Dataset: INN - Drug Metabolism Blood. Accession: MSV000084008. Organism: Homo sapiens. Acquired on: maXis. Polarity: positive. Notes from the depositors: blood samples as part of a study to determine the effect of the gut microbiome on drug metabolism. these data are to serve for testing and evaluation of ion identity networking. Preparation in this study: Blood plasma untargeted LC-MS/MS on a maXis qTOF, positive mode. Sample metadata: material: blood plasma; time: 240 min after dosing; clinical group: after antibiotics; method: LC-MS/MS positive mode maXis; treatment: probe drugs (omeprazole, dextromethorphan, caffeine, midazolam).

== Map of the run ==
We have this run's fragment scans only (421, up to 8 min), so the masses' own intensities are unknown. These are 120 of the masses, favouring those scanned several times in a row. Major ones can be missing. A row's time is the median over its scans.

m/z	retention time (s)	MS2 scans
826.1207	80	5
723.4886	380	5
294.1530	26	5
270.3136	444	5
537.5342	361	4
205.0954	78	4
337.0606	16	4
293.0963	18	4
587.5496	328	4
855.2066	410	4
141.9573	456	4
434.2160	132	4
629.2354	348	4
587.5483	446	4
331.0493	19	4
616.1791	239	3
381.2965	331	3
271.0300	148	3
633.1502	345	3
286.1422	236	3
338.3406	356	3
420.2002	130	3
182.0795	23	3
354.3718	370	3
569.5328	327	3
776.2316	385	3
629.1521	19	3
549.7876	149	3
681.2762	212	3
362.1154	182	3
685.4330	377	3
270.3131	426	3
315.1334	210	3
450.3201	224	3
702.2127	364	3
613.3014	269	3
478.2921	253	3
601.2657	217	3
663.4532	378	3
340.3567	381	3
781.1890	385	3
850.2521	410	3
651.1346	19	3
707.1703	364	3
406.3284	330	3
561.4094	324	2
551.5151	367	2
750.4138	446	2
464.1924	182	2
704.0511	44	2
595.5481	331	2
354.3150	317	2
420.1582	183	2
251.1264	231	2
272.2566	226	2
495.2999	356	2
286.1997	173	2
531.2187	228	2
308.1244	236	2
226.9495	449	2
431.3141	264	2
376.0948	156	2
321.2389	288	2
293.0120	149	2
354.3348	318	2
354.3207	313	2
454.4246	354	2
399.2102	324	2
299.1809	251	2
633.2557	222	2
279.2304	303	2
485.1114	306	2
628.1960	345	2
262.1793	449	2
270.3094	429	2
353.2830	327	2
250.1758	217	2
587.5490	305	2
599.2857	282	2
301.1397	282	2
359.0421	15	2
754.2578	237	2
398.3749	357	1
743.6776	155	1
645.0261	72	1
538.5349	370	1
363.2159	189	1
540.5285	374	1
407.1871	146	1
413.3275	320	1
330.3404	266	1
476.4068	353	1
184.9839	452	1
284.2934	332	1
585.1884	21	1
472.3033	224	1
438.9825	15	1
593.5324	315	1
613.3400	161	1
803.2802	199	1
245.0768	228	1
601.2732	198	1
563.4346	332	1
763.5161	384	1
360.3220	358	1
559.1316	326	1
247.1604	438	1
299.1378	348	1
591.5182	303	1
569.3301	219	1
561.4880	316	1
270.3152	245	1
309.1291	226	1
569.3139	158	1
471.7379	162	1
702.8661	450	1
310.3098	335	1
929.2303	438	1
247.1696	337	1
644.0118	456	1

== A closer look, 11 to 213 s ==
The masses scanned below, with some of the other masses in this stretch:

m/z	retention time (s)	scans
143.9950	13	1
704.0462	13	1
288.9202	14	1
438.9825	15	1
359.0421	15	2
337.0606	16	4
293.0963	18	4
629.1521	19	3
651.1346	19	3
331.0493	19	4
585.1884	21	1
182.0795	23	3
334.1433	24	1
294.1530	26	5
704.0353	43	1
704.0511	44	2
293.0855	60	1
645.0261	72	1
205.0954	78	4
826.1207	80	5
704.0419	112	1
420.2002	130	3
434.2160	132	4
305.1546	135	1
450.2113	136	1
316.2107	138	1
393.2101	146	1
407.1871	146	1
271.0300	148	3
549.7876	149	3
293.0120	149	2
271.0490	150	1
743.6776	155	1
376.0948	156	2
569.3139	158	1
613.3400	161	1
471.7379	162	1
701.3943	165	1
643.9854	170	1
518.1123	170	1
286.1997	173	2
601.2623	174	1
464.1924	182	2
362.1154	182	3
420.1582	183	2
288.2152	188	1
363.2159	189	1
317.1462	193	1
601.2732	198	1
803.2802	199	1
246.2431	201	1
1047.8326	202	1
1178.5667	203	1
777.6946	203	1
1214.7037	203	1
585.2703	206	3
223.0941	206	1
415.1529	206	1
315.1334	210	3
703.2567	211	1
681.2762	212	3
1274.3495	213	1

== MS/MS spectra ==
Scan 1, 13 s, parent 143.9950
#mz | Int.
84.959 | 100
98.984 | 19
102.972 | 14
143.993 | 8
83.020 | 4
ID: Reads as inorganic or metal-containing ion. This scan alone may not settle the call. Confidence 0.76.

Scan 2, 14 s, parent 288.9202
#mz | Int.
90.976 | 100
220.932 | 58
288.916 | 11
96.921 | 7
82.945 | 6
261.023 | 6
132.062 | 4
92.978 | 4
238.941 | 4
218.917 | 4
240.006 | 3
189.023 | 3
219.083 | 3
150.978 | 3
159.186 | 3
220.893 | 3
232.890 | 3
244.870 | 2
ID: Reads as inorganic or metal-containing ion. Confidence 0.80.

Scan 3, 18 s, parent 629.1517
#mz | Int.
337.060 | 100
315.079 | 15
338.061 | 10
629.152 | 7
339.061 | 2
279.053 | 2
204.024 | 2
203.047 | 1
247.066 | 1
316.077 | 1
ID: Candidate ion formulas, none certain: C30H29O15+ 0.44.

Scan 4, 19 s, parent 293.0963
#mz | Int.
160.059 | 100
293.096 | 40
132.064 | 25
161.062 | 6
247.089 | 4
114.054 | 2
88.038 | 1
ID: Putatively EDTA (C10H16N2O8, [M+H]+): O=C(O)CN(CCN(CC(=O)O)CC(=O)O)CC(=O)O. Class: Organic acids and derivatives / Carboxylic acids and derivatives.
Fragment ions:
  m/z 293.096 precursor
  m/z 160.059 C6H10NO4+
  m/z 132.064 C5H10NO3+
  m/z 114.054 C5H8NO2+
  m/z 88.038 C3H6NO2+

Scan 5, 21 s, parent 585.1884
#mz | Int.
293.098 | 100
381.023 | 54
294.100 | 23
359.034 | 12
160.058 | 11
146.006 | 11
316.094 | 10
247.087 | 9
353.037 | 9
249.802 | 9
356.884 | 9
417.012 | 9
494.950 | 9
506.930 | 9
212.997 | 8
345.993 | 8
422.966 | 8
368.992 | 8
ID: Elutes with scan 4, and together they fit one molecule, C10H16N2O8, as [M+H]+ there and [2M+H]+ here. The ion is then C20H33N4O16+.
Fragment ions:
  m/z 381.023 C7H13N2O16+
  m/z 368.992 C10H9O15+
  m/z 359.034 C7H11N4O13+
  m/z 353.037 C11H13O13+
  m/z 345.993 C7H8NO15+
  m/z 293.098 C10H17N2O8+
  m/z 212.997 C3H5N2O9+

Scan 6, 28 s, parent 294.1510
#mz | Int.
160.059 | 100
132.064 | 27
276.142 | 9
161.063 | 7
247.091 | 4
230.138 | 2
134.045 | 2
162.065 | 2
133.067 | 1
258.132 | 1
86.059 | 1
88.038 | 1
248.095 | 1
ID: Likely formula C12H23NO7 ([M+H]+, ion C12H24NO7+). Confidence 0.77. Likely class: Carboxylic acids and derivatives.
Fragment ions:
  m/z 276.142 C12H22NO6+
  m/z 160.059 C6H10NO4+
  m/z 132.064 C5H10NO3+

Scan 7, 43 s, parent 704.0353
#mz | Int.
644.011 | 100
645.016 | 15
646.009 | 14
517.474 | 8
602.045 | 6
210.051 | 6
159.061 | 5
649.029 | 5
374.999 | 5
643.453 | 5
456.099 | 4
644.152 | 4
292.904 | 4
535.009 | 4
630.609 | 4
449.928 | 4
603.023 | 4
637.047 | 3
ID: Candidate ion formulas, none certain: C18H21F3N3O21S+ 0.50; C19H22F3NO22P+ 0.50. Losses from the precursor: C2H4O2 to 644.011.

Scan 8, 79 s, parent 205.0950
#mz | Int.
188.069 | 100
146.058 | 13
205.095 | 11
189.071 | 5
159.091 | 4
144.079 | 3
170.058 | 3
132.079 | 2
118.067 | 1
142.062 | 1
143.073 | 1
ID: Likely Tryptophan, NC(Cc1c[nH]c2ccccc12)C(=O)O (C11H12N2O2, [M+H]+). Confidence 0.83.
Chance of each structure for C11H12N2O2 [M+H]+:
  Tryptophan, NC(Cc1c[nH]c2ccccc12)C(=O)O (0.83)
  something else (0.17)
Fragment ions:
  m/z 205.095 precursor
  m/z 188.069 C11H10NO2+
  m/z 146.058 C9H8NO+

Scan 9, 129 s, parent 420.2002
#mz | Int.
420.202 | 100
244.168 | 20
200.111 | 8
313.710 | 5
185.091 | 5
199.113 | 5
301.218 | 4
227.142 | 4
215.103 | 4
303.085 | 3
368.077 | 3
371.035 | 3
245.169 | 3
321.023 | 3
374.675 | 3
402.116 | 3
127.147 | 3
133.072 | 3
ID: Tentative composition C22H30NO7+.

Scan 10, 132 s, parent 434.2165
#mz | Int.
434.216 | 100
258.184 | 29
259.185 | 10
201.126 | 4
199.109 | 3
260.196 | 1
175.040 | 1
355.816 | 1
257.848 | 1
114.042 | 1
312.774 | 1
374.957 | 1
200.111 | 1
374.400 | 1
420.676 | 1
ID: Tentative composition C23H32NO7+. This scan alone may not settle the call. Confidence 0.74.
Chance of each structure for C23H31NO7 [M+H]+:
  dextrorphan O-glucuronide, CN1CCC23CCCCC2C1Cc1ccc(OC2OC(C(=O)O)C(O)C(O)C2O)cc13 (0.24)
  CN1CCC23CCC1CC2CCc1ccc(OC2OC(C(=O)O)C(O)C(O)C2O)cc13 (0.03)
  something else (0.73)
Fragment ions:
  m/z 434.216 precursor
  m/z 258.184 C17H24NO+
  m/z 201.126 C14H17O+

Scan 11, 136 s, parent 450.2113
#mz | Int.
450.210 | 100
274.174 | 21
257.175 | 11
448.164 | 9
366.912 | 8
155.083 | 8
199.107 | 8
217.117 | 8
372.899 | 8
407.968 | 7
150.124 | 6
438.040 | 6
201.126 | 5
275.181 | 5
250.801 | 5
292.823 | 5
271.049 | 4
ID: Tentative composition C23H32NO8+. This scan alone may not settle the call.

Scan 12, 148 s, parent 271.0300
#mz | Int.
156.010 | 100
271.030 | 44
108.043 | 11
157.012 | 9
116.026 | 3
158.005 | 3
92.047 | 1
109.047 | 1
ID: sulfamethizole, C9H10N4O2S2, [M+H]+, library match (level 2). SMILES Cc1nnc(NS(=O)(=O)c2ccc(N)cc2)s1 Stereochemistry is not determined. Compound class: Benzenoids > Benzene and substituted derivatives.
Fragment ions:
  m/z 271.030 precursor
  m/z 108.043 C6H6NO+

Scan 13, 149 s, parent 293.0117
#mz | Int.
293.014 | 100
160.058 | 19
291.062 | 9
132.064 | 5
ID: Appears at about the same time as scan 12, and the two masses fit one molecule, C9H10N4O2S2, as [M+H]+ there and [M+Na]+ here. So this ion is probably C9H10N4NaO2S2+.

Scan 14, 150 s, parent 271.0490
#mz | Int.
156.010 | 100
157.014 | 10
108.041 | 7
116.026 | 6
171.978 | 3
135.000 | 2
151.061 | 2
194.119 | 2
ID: Candidate ion formulas, none certain: C9H11N4O4S+ 0.40.

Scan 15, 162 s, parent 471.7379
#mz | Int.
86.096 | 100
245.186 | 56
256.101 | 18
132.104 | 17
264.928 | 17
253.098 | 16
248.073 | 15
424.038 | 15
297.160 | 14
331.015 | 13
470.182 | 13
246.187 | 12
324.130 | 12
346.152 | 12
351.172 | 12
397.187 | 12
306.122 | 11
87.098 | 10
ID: Fragments with one fitting formula: 132.104 C6H14NO2+, 86.096 C5H12N+. Often a marker: 86.096 (leucine or isoleucine immonium); isomers are possible.

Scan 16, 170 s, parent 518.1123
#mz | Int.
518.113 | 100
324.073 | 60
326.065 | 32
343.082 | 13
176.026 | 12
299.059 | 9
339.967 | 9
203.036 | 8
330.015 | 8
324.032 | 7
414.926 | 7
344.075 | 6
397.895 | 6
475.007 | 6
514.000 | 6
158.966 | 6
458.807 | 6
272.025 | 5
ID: Tentatively 1-hydroxymidazolam beta-glucuronide, O=C(O)C1OC(OCc2ncc3n2-c2ccc(Cl)cc2C(c2ccccc2F)=NC3)C(O)C(O)C1O or a related isomer (C24H21ClFN3O7, [M+H]+). Confidence 0.57. Likely class: Benzodiazepines.

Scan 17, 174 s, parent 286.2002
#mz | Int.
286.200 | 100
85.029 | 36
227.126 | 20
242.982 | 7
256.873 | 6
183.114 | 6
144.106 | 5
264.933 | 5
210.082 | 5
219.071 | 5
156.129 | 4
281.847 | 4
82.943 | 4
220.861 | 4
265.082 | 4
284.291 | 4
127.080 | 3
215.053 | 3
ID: The ion is C15H28NO4+.

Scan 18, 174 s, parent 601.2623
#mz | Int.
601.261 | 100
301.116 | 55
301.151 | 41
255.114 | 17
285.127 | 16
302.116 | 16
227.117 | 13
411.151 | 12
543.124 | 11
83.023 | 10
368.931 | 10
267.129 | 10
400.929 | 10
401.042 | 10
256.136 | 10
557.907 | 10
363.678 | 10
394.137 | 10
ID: Tentative composition C33H37N4O7+. This scan alone may not settle the call. Confidence 0.70.
Fragment ions:
  m/z 601.261 precursor
  m/z 411.151 C22H23N2O6+
  m/z 394.137 C21H20N3O5+
  m/z 301.151 C12H21N4O5+
  m/z 285.127 C21H17O+
  m/z 267.129 C8H19N4O6+
  m/z 256.136 C16H18NO2+
  m/z 227.117 C14H15N2O+
  m/z 83.023 C3H3N2O+

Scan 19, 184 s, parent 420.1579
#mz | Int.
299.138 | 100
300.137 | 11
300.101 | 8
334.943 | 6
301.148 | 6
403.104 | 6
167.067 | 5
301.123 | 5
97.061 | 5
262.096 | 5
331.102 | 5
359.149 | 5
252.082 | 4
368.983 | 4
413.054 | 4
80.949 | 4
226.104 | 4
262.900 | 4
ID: Likely formula C20H25N3O5S ([M+H]+, ion C20H26N3O5S+). This scan alone may not settle the call. Confidence 0.72.
Fragment ions:
  m/z 331.102 C18H19O4S+
  m/z 299.138 C17H19N2O3+
  m/z 167.067 C4H11N2O5+

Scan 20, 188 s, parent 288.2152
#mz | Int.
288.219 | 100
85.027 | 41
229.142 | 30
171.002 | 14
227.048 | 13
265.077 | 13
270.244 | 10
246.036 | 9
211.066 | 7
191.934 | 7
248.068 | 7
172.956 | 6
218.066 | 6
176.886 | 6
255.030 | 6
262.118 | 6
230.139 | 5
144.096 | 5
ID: The ion is C15H30NO4+. This scan alone may not settle the call.

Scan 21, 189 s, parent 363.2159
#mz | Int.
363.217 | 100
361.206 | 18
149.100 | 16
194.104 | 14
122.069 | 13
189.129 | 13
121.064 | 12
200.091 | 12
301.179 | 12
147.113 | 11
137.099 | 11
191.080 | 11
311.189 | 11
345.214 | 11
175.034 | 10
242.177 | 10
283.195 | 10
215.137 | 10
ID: The ion is C21H31O5+. This scan alone may not settle the call.

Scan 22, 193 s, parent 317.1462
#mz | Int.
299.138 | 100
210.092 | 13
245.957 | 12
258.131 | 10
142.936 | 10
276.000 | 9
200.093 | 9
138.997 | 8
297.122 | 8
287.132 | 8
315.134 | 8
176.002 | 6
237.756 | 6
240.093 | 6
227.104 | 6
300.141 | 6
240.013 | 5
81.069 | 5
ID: Tentative composition C17H21N2O4+. This scan alone may not settle the call. Confidence 0.76.
Fragment ions:
  m/z 299.138 C17H19N2O3+
  m/z 210.092 C14H12NO+
  m/z 200.093 C9H14NO4+
  m/z 81.069 C6H9+

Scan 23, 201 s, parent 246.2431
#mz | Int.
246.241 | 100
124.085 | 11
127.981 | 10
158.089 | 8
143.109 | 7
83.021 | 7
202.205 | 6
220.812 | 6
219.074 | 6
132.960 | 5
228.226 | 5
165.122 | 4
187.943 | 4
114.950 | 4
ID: Tentative composition C14H32NO2+. This scan alone may not settle the call.

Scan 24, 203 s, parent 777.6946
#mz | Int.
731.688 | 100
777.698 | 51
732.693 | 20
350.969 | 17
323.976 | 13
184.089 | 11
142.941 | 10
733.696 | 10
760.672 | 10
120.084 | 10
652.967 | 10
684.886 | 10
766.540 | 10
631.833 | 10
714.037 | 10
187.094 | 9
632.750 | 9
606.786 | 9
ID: The ion is C47H94NaO6+. This scan alone may not settle the call.

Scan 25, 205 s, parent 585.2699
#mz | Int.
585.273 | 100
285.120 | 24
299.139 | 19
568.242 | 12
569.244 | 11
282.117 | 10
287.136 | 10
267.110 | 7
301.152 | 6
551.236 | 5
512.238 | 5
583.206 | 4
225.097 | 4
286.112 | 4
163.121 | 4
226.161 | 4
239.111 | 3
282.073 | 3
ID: Tentative composition C33H37N4O6+. This scan alone may not settle the call. Confidence 0.82.
Chance of each structure for C33H36N4O6 [M+H]+:
  C=CC1=C(C)C(=O)NC1=Cc1[nH]c(Cc2[nH]c(C=C3NC(=O)C(C)=C3C=C)c(C)c2CCC(=O)O)c(CCC(=O)O)c1C (0.10)
  C=Cc1c(Cc2[nH]c(C=C3NC(=O)C(C)=C3CCC(=O)O)c(C)c2C=C)[nH]c(C=C2NC(=O)C(C)=C2CCC(=O)O)c1C (0.03)
  something else (0.87)
Fragment ions:
  m/z 585.273 precursor
  m/z 569.244 C32H33N4O6+
  m/z 568.242 C33H34N3O6+
  m/z 512.238 C32H34NO5+
  m/z 299.139 C17H19N2O3+
  m/z 285.120 C11H17N4O5+
  m/z 226.161 C16H20N+
  m/z 225.097 C9H13N4O3+

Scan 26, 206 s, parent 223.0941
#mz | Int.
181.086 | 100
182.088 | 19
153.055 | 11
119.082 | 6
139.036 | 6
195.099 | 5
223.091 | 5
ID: The ion is C12H15O4+. Confidence 1.00.
Fragment ions:
  m/z 195.099 C11H15O3+
  m/z 181.086 C10H13O3+
  m/z 153.055 C8H9O3+

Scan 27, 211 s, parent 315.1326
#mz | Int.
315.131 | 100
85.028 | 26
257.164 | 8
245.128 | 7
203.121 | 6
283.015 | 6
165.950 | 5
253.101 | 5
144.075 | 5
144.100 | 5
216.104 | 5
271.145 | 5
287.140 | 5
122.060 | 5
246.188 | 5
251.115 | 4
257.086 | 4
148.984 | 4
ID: Tentative composition C17H19N2O4+. This scan alone may not settle the call. Confidence 0.70.
Fragment ions:
  m/z 315.131 precursor
  m/z 287.140 C16H19N2O3+
  m/z 271.145 C16H19N2O2+
  m/z 245.128 C14H17N2O2+
  m/z 216.104 C13H14NO2+
  m/z 144.100 C7H14NO2+
  m/z 122.060 C7H8NO+
  m/z 85.028 C4H5O2+

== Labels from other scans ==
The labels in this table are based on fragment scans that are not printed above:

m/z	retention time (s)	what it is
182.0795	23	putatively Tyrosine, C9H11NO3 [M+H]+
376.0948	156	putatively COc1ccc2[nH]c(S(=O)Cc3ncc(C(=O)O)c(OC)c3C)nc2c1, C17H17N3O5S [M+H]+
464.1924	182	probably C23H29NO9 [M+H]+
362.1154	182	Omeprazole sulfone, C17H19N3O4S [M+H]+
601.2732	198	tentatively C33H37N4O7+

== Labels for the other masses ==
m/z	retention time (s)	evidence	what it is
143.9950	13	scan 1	probably an inorganic or metal-containing ion
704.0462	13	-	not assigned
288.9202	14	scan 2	probably an inorganic or metal-containing ion
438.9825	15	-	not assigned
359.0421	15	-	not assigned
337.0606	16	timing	probably [M+2Na-H]+ of the molecule that gives 293.0963 (putatively EDTA), usually a lab contaminant
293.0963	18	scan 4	putatively EDTA, C10H16N2O8 [M+H]+, usually a lab contaminant
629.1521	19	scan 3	not assigned
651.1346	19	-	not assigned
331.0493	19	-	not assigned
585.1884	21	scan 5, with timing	probably [2M+H]+ of the molecule that gives 293.0963 (putatively EDTA), usually a lab contaminant
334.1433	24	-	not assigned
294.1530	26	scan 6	probably C12H23NO7 [M+H]+
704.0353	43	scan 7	not assigned
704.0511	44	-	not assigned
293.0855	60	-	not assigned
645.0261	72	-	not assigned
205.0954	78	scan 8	likely Tryptophan, C11H12N2O2 [M+H]+
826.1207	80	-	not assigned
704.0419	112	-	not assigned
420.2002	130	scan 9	tentatively C22H30NO7+
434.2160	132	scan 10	tentatively C23H32NO7+
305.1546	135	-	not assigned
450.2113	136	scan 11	tentatively C23H32NO8+
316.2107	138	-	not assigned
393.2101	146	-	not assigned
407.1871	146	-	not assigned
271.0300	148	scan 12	putatively sulfamethizole, C9H10N4O2S2 [M+H]+, often an added standard
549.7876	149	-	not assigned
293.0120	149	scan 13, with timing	probably [M+Na]+ of the molecule that gives 271.0300 (putatively sulfamethizole), often an added standard
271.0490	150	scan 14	not assigned
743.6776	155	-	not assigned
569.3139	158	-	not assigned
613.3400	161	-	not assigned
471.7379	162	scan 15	not assigned
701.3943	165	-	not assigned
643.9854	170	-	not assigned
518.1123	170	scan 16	tentatively 1-hydroxymidazolam beta-glucuronide or an isomer, C24H21ClFN3O7 [M+H]+
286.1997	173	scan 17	probably C15H28NO4+
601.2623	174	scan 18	tentatively C33H37N4O7+
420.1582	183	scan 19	probably C20H25N3O5S [M+H]+
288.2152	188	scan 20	probably C15H30NO4+
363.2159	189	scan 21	probably C21H31O5+
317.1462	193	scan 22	tentatively C17H21N2O4+
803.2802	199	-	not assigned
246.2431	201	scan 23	tentatively C14H32NO2+
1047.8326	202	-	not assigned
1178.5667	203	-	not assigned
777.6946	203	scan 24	probably C47H94NaO6+
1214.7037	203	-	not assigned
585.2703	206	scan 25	tentatively C33H37N4O6+
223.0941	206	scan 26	C12H15O4+
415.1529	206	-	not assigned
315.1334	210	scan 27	tentatively C17H19N2O4+
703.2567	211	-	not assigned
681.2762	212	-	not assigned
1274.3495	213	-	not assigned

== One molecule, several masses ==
- At 18 s, 3 masses probably come from one molecule, putatively EDTA (C10H16N2O8), usually a lab contaminant: 293.0963 [M+H]+, 337.0606 [M+2Na-H]+ and 585.1884 [2M+H]+.
- At 148 s, 2 masses probably come from one molecule, putatively sulfamethizole (C9H10N4O2S2), often an added standard: 271.0300 [M+H]+ and 293.0120 [M+Na]+.